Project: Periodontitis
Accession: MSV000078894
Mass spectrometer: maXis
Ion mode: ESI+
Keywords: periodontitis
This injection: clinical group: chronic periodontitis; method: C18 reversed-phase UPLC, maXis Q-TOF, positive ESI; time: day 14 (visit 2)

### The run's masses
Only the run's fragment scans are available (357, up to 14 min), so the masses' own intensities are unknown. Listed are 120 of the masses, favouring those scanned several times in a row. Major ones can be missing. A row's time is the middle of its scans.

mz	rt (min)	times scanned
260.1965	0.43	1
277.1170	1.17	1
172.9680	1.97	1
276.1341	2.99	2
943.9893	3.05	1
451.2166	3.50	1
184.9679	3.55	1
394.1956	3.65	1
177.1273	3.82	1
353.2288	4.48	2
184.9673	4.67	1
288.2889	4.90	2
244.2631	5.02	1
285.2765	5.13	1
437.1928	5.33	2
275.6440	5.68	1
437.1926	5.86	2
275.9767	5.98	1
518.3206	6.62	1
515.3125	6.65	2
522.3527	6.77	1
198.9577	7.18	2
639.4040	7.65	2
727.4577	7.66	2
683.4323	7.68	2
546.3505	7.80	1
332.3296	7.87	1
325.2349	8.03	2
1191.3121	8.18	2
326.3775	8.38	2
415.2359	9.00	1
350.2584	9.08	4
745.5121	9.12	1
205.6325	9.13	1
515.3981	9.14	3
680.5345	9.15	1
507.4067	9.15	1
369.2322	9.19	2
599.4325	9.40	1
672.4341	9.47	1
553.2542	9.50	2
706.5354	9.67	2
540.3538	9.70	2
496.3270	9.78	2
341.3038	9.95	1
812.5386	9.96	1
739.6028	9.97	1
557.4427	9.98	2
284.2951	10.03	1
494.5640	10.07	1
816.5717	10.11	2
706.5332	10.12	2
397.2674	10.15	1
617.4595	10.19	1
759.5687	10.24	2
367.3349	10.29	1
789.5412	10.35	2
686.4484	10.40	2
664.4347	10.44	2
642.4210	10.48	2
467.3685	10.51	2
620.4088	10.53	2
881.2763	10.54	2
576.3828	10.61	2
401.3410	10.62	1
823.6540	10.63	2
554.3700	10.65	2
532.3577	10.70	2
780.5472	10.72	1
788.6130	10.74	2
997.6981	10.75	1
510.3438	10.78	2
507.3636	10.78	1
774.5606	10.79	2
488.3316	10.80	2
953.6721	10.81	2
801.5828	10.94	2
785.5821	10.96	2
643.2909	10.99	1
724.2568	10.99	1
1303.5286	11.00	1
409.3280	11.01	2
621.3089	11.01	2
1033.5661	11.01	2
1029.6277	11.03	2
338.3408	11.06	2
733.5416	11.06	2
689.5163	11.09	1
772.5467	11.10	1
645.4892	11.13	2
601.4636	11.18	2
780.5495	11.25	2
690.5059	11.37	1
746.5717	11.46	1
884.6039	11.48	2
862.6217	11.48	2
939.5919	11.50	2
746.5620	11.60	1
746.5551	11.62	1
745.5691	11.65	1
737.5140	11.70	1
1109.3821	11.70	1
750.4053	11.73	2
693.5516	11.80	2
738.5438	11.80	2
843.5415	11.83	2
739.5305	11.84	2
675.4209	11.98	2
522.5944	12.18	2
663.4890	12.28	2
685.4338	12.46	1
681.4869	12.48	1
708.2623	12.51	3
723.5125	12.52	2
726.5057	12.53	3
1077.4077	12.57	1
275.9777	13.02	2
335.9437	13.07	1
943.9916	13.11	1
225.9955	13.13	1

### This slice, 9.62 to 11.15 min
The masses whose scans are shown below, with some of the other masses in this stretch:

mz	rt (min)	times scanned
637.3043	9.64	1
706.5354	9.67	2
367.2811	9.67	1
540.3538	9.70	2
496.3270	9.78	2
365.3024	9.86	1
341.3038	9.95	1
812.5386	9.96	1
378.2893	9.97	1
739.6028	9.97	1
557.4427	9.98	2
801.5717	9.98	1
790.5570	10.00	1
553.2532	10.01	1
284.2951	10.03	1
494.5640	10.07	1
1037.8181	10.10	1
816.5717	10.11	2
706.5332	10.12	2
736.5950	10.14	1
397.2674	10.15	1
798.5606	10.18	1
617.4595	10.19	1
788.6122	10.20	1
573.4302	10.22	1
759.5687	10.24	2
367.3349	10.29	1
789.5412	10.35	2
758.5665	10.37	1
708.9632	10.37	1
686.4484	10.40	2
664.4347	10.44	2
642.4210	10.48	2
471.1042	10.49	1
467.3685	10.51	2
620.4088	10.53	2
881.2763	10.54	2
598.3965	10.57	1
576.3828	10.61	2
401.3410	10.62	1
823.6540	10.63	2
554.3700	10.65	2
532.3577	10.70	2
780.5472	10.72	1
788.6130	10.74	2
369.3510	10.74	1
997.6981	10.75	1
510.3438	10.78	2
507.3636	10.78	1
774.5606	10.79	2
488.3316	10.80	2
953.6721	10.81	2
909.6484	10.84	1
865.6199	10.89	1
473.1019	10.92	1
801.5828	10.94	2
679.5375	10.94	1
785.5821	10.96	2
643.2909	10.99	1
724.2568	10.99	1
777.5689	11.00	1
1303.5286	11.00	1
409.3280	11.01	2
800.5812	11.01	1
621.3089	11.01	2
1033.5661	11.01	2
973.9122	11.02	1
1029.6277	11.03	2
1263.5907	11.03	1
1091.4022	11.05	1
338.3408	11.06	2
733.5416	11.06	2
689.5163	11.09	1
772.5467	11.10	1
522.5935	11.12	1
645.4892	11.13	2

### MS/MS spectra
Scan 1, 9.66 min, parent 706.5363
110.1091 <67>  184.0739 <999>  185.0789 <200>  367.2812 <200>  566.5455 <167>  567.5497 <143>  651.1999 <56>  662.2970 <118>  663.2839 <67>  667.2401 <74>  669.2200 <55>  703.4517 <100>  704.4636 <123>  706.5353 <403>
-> Level 3: PC 30:0 | C38H76NO8P | [M+H]+.
Fragment ions: m/z 184.0739 C5H15NO4P+ | m/z 367.2812 C22H39O4+ | m/z 706.5353 C38H77NO8P+ (precursor)

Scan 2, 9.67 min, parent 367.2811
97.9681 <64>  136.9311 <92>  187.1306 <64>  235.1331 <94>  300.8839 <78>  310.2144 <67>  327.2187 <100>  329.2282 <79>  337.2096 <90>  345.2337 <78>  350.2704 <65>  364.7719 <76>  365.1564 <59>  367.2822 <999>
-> Ion formula probably C22H39O4+. Possibly formed in the source.

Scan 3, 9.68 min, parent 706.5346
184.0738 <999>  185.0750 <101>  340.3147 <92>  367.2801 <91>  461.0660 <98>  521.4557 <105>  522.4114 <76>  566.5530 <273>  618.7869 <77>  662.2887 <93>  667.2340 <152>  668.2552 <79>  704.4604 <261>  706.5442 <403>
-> Lipid: PC 30:0 (C38H76NO8P, [M+H]+).
Fragment ions: m/z 184.0738 C5H15NO4P+ | m/z 521.4557 C33H61O4+ | m/z 566.5530 C36H72NO3+ | m/z 706.5442 C38H77NO8P+ (precursor)

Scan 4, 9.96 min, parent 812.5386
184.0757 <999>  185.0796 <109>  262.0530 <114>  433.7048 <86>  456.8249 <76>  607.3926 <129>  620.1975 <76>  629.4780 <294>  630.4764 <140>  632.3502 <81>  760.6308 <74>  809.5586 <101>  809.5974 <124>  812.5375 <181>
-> The ion is C42H80NNaO10P+. Another ion of the same compound would help confirm this. (p = 0.92)

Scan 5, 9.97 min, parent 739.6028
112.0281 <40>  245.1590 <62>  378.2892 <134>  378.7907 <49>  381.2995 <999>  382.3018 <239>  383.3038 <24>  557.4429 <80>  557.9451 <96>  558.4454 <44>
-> The ion is C42H84NaO8+. (p = 0.97)

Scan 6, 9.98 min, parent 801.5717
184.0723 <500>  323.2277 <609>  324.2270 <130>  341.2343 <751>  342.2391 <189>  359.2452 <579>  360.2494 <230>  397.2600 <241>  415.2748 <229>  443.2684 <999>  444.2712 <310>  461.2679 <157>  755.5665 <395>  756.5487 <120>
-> Losses from the precursor: CH3NO to 756.5487, CH2O2 to 755.5665.

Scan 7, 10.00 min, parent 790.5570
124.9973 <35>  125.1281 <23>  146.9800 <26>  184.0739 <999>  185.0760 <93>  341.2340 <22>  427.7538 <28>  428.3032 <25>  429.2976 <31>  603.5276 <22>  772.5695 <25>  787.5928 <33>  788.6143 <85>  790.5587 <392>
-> Ion C42H81NO10P+, likely [M+H]+ of C42H80NO10P; structure open. (p = 0.90).
Fragment ions: m/z 184.0739 C5H15NO4P+ | m/z 790.5587 C42H81NO10P+ (precursor)

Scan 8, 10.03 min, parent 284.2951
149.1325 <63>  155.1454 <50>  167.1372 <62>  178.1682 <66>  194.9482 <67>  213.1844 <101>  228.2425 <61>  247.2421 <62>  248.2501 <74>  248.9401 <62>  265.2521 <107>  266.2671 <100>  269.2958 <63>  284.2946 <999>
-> Ion formula probably C18H38NO+.

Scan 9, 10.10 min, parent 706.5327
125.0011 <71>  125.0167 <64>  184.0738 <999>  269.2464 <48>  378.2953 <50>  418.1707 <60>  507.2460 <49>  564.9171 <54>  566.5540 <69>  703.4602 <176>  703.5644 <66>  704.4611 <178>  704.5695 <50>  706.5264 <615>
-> Ranked ion formulas (unconfirmed): C38H77NO8P+, score 0.15. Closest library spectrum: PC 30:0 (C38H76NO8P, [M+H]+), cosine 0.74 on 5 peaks; too weak to name it.

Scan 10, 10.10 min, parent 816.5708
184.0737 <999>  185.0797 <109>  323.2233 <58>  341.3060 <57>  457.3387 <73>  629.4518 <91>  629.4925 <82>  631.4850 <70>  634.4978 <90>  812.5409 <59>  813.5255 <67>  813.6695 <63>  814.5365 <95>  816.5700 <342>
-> Probably PC 36:3;O2, C44H82NO10P, as [M+H]+. (p = 0.75).
Fragment ions: m/z 184.0737 C5H15NO4P+ | m/z 323.2233 C19H31O4+ | m/z 341.3060 C21H41O3+ | m/z 629.4518 C35H66O7P+ | m/z 629.4925 C36H70O6P+ | m/z 634.4978 C38H69NO4P+ | m/z 816.5700 C44H83NO10P+ (precursor)

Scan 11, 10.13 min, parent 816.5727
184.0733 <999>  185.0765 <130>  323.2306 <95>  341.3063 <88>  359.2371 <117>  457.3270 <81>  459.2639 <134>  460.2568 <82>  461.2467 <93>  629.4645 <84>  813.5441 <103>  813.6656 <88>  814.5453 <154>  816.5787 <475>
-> Probably PC 36:3;O2, C44H82NO10P, as [M+H]+. (p = 0.75).
Fragment ions: m/z 184.0733 C5H15NO4P+ | m/z 341.3063 C21H41O3+ | m/z 457.3270 C22H50O7P+ | m/z 461.2467 C19H42O10P+ | m/z 816.5787 C44H83NO10P+ (precursor)

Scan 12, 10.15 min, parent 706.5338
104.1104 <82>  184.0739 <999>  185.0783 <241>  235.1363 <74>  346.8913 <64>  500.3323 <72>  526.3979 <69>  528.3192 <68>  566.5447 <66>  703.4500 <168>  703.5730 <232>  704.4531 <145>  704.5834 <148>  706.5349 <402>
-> Probably PC 30:0, C38H76NO8P, as [M+H]+. (p = 0.79).
Fragment ions: m/z 500.3323 C23H51NO8P+ | m/z 706.5349 C38H77NO8P+ (precursor)

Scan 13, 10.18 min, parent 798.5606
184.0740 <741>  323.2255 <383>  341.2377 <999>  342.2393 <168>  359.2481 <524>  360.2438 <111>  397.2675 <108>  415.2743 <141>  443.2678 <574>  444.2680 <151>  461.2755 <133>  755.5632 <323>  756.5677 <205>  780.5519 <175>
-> A weak lead: PC 36:4;O, C44H80NO9P, [M+H]+. (p = 0.58).
Fragment ions: m/z 444.2680 C19H43NO8P+ | m/z 755.5632 C43H80O8P+ | m/z 780.5519 C44H79NO8P+

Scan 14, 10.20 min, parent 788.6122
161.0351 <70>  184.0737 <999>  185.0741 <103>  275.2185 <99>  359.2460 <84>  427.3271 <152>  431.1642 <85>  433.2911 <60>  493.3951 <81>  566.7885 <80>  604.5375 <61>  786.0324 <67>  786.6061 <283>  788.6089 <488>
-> Fragments are those of a phosphatidylcholine. Mass fits PC 36:1, C44H86NO8P, as [M+H]+.
Fragment ions: m/z 161.0351 C6H10O3P+ | m/z 184.0737 C5H15NO4P+ | m/z 493.3951 C30H53O5+ | m/z 788.6089 C44H87NO8P+ (precursor)

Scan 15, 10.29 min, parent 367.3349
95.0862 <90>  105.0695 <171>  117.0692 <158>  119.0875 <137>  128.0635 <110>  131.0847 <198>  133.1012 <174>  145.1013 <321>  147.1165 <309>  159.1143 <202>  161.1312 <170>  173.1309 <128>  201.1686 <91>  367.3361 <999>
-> Ion formula probably C27H43+. (p = 0.72).
Fragment ions: m/z 95.0862 C7H11+ | m/z 105.0695 C8H9+ | m/z 117.0692 C9H9+ | m/z 119.0875 C9H11+ | m/z 131.0847 C10H11+ | m/z 133.1012 C10H13+ | m/z 145.1013 C11H13+ | m/z 147.1165 C11H15+ | m/z 161.1312 C12H17+ | m/z 173.1309 C13H17+ | m/z 367.3361 C27H43+ (precursor)

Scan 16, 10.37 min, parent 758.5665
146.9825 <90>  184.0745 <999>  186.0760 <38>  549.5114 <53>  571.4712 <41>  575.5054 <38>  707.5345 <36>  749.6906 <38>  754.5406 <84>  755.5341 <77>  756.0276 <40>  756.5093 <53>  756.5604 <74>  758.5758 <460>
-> Ion C42H81NO8P+, likely [M+H]+ of C42H80NO8P; structure open. (p = 0.95)

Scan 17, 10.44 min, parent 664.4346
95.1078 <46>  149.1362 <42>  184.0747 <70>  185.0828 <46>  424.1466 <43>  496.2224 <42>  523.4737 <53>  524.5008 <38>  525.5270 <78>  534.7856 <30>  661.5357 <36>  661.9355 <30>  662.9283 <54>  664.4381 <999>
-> Formula only (level 4): ion C37H63NO7P+; adduct uncertain.
Fragment ions: m/z 185.0828 C9H13O4+ | m/z 664.4381 C37H63NO7P+ (precursor)

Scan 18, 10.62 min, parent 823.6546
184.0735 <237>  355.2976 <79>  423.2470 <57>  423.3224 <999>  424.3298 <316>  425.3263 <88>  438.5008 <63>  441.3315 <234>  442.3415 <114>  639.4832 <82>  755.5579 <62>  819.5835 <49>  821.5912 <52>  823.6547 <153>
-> The ion is C54H88NaO4+. (p = 0.94).
Fragment ions: m/z 423.2470 C25H36NaO4+ | m/z 441.3315 C27H46NaO3+ | m/z 639.4832 C42H64NaO3+ | m/z 823.6547 C54H88NaO4+ (precursor)

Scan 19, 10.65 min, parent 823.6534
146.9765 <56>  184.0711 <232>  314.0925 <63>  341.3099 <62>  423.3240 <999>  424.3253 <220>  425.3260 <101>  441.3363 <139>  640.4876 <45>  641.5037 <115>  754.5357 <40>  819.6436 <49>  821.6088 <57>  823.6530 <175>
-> The ion is C54H88NaO4+. (p = 0.94) Likely class: Steroids and steroid derivatives.

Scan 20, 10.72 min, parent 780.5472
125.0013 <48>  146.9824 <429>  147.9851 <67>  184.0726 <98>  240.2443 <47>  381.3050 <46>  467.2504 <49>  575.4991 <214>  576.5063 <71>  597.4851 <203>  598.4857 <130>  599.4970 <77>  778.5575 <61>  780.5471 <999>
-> A weak lead: PC 34:2, C42H80NO8P, [M+Na]+. (p = 0.60).
Fragment ions: m/z 146.9824 C2H5NaO4P+ | m/z 780.5471 C42H80NNaO8P+ (precursor)

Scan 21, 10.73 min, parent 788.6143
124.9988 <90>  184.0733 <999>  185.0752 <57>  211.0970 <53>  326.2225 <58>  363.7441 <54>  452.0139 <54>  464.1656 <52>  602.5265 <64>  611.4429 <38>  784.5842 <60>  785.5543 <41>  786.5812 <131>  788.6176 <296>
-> phosphatidylcholine; PC 36:1; C44H86NO8P; [M+H]+.
Fragment ions: m/z 124.9988 C2H6O4P+ | m/z 184.0733 C5H15NO4P+ | m/z 211.0970 C11H15O4+ | m/z 602.5265 C35H73NO4P+ | m/z 788.6176 C44H87NO8P+ (precursor)

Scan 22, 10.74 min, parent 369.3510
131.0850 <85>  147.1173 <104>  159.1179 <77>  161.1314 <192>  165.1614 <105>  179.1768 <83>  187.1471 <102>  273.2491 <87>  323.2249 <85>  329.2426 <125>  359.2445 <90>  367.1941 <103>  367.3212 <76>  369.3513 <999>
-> Ion formula probably C27H45+.

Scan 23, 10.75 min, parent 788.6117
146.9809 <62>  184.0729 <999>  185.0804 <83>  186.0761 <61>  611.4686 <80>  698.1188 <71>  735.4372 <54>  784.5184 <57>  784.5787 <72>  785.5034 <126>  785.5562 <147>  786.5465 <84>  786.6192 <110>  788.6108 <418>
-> Ion C44H87NO8P+, likely [M+H]+ of C44H86NO8P; structure open. (p = 0.89).
Fragment ions: m/z 184.0729 C5H15NO4P+ | m/z 185.0804 C9H13O4+ | m/z 611.4686 C32H68O8P+ | m/z 788.6108 C44H87NO8P+ (precursor)

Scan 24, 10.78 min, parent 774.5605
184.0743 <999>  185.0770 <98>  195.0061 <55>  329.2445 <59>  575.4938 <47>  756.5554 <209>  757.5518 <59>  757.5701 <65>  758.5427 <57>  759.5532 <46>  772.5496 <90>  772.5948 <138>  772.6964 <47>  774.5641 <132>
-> Ion C42H81NO9P+, likely [M+H]+ of C42H80NO9P; structure open. (p = 0.90).
Fragment ions: m/z 329.2445 C22H33O2+ | m/z 756.5554 C42H79NO8P+ | m/z 758.5427 C41H77NO9P+ | m/z 774.5641 C42H81NO9P+ (precursor)

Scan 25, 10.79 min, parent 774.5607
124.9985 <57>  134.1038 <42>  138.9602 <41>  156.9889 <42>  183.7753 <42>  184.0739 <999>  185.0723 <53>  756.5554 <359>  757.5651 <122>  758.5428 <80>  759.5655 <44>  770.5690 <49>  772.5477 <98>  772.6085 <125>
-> Ion C42H81NO9P+, likely [M+H]+ of C42H80NO9P; structure open. (p = 0.93).
Fragment ions: m/z 124.9985 C2H6O4P+ | m/z 156.9889 C2H6O6P+ | m/z 184.0739 C5H15NO4P+ | m/z 756.5554 C42H79NO8P+ | m/z 758.5428 C41H77NO9P+

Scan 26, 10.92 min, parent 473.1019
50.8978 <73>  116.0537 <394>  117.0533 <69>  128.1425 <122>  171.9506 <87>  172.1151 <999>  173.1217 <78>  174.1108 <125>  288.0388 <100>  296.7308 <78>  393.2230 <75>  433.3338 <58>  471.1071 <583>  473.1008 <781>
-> Unknown.

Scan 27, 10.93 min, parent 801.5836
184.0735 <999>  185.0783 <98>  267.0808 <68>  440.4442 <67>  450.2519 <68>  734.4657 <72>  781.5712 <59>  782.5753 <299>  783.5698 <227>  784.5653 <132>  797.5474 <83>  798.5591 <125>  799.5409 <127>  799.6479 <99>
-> A weak lead: PC 36:3;O, C44H82NO9P, [M+H]+. The selected precursor is its M+1 isotope peak. (p = 0.66)

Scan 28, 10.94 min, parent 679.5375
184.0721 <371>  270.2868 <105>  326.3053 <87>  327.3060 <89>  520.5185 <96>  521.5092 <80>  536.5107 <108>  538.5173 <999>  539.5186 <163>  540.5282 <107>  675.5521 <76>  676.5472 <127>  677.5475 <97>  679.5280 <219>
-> The ion is C36H76N2O7P+. This scan alone may not settle the call. (p = 0.92).
Fragment ions: m/z 184.0721 C5H15NO4P+ | m/z 326.3053 C20H40NO2+ | m/z 327.3060 C24H39+ | m/z 538.5173 C34H68NO3+

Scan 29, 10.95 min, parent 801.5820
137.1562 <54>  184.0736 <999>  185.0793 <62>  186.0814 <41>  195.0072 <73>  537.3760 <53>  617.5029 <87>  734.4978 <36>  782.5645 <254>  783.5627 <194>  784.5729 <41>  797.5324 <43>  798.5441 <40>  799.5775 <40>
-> A weak lead: PC 36:3;O, C44H82NO9P, [M+H]+. The selected precursor is its M+1 isotope peak. (p = 0.59)

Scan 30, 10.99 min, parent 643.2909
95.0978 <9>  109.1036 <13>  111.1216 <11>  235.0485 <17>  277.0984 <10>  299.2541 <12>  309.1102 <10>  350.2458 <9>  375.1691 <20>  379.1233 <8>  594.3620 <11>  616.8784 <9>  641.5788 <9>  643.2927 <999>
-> Ion C33H50NaO7P2+, likely [M+Na]+ of C33H50O7P2; structure open. Another ion of the same compound would help confirm this. (p = 0.92)

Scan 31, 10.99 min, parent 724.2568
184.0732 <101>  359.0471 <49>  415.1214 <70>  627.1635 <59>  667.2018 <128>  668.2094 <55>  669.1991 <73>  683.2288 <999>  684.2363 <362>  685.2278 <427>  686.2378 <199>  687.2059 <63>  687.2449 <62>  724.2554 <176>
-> Ranked ion formulas (unconfirmed): C35H43NNaO14+, score 0.09.

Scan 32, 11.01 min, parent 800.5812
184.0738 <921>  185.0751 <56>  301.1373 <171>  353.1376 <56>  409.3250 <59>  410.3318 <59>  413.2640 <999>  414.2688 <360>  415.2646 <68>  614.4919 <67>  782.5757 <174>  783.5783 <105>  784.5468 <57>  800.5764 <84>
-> Ion C44H83NO9P+, likely [M+H]+ of C44H82NO9P; structure open. (p = 0.87).
Fragment ions: m/z 184.0738 C5H15NO4P+ | m/z 614.4919 C35H69NO5P+ | m/z 782.5757 C44H81NO8P+ | m/z 784.5468 C43H79NO9P+ | m/z 800.5764 C44H83NO9P+ (precursor)

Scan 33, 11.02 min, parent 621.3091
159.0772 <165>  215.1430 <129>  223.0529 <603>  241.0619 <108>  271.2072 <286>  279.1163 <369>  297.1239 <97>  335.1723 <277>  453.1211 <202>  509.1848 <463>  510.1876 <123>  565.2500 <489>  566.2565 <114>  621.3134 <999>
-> Elutes with scan 30, and the two masses fit one molecule, C33H50O7P2, as [M+Na]+ there and [M+H]+ here. That would make the ion C33H51O7P2+.
Fragment ions: m/z 215.1430 C15H19O+ | m/z 241.0619 C11H14O4P+ | m/z 271.2072 C19H27O+ | m/z 297.1239 C15H22O4P+ | m/z 453.1211 C21H27O7P2+ | m/z 509.1848 C25H35O7P2+ | m/z 565.2500 C29H43O7P2+ | m/z 621.3134 C33H51O7P2+ (precursor)
Ranked candidates for C33H50O7P2 [M+H]+: 0.45 CC(C)(C)c1ccc(OP2OCC3(CO2)COP(=O)(Oc2ccc(C(C)(C)C)cc2C(C)(C)C)OC3)c(C(C)(C)C)c1 | 0.55 other

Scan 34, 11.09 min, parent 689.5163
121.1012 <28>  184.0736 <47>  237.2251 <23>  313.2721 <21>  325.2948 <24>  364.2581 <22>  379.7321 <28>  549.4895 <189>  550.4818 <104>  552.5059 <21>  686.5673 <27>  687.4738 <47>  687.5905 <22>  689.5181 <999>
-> Ion C38H74O8P+, likely [M+H]+ of C38H73O8P; structure open.

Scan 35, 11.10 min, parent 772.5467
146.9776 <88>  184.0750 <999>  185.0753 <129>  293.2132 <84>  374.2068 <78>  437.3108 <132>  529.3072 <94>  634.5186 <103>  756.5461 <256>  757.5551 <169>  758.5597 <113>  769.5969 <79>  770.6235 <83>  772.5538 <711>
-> A weak lead: PC 34:3;O, C42H78NO9P, [M+H]+. (p = 0.62).
Fragment ions: m/z 293.2132 C18H29O3+ | m/z 634.5186 C35H73NO6P+ | m/z 772.5538 C42H79NO9P+ (precursor)

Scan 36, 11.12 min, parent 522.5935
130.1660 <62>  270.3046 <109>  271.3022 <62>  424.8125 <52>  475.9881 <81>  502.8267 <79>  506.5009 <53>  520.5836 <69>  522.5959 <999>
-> Ion formula probably C36H76N+. This scan alone may not settle the call.

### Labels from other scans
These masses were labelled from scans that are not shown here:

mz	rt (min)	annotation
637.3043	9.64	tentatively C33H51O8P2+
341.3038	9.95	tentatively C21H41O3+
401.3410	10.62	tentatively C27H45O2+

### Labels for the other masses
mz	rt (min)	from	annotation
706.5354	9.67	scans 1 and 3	PC 30:0, C38H76NO8P [M+H]+
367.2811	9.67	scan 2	tentatively C22H39O4+
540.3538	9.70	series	likely a PEG-type polymer or detergent, in a series 44.026 Da apart in neutral mass
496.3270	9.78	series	likely a PEG-type polymer or detergent, in a series 44.026 Da apart in neutral mass
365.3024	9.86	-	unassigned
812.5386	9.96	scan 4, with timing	probably [M+Na]+ of the molecule that gives 790.5570 (C42H80NO10P)
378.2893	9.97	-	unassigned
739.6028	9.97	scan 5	C42H84NaO8+
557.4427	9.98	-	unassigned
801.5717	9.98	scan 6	unassigned
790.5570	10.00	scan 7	probably C42H80NO10P [M+H]+
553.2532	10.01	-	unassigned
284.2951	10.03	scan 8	tentatively C18H38NO+
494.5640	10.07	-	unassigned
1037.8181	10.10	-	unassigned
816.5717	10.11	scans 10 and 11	likely PC 36:3;O2, C44H82NO10P [M+H]+
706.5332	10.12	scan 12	likely PC 30:0, C38H76NO8P [M+H]+
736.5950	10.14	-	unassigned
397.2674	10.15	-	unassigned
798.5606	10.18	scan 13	tentatively PC 36:4;O, C44H80NO9P [M+H]+
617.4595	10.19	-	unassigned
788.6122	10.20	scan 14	PC 36:1, C44H86NO8P [M+H]+
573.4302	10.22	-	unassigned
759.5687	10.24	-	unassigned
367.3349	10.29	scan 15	tentatively C27H43+
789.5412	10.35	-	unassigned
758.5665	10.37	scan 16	probably C42H80NO8P [M+H]+
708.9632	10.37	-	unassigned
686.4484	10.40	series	likely a PEG-type polymer or detergent, in a series 44.026 Da apart in neutral mass
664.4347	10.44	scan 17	C37H63NO7P+, in a PEG-type series, so probably a contaminant
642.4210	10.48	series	likely a PEG-type polymer or detergent, in a series 44.026 Da apart in neutral mass
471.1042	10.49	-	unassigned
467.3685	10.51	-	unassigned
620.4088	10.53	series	likely a PEG-type polymer or detergent, in a series 44.026 Da apart in neutral mass
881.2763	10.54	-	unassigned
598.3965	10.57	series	likely a PEG-type polymer or detergent, in a series 44.026 Da apart in neutral mass
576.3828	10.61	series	likely a PEG-type polymer or detergent, in a series 44.026 Da apart in neutral mass
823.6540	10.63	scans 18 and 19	C54H88NaO4+
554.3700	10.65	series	likely a PEG-type polymer or detergent, in a series 44.026 Da apart in neutral mass
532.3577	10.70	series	likely a PEG-type polymer or detergent, in a series 44.026 Da apart in neutral mass
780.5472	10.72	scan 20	tentatively PC 34:2, C42H80NO8P [M+Na]+
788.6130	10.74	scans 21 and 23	PC 36:1, C44H86NO8P [M+H]+
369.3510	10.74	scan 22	tentatively C27H45+
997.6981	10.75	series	likely a PEG-type polymer or detergent, in a series 44.026 Da apart in neutral mass
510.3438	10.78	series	likely a PEG-type polymer or detergent, in a series 44.026 Da apart in neutral mass
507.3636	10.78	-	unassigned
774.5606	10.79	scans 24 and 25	probably C42H80NO9P [M+H]+
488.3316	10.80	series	likely a PEG-type polymer or detergent, in a series 44.026 Da apart in neutral mass
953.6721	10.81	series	likely a PEG-type polymer or detergent, in a series 44.026 Da apart in neutral mass
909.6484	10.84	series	likely a PEG-type polymer or detergent, in a series 44.026 Da apart in neutral mass
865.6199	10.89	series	likely a PEG-type polymer or detergent, in a series 44.026 Da apart in neutral mass
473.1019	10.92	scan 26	unassigned
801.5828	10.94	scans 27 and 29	perhaps an isotope peak of C44H83NO9P+
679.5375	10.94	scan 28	probably C36H76N2O7P+
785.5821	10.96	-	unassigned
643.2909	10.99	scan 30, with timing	probably [M+Na]+ of the molecule that gives 621.3089 (C33H50O7P2)
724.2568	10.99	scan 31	unassigned
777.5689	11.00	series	likely a PEG-type polymer or detergent, in a series 44.026 Da apart in neutral mass
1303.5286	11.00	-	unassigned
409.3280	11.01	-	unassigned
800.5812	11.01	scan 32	probably C44H82NO9P [M+H]+
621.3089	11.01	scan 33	probably C33H50O7P2 [M+H]+
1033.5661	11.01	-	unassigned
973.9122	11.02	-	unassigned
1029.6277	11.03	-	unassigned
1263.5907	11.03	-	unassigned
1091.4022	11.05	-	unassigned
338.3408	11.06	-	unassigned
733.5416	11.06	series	likely a PEG-type polymer or detergent, in a series 44.026 Da apart in neutral mass
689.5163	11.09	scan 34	probably C38H73O8P [M+H]+, in a PEG-type series, so probably a contaminant
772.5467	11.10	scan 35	tentatively PC 34:3;O, C42H78NO9P [M+H]+
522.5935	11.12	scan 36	tentatively C36H76N+
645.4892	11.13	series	likely a PEG-type polymer or detergent, in a series 44.026 Da apart in neutral mass

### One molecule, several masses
- At 10.00 min, 2 masses probably come from one molecule, C42H80NO10P: 790.5570 [M+H]+ and 812.5386 [M+Na]+.
- At 11.01 min, 2 masses probably come from one molecule, C33H50O7P2: 621.3089 [M+H]+ and 643.2909 [M+Na]+.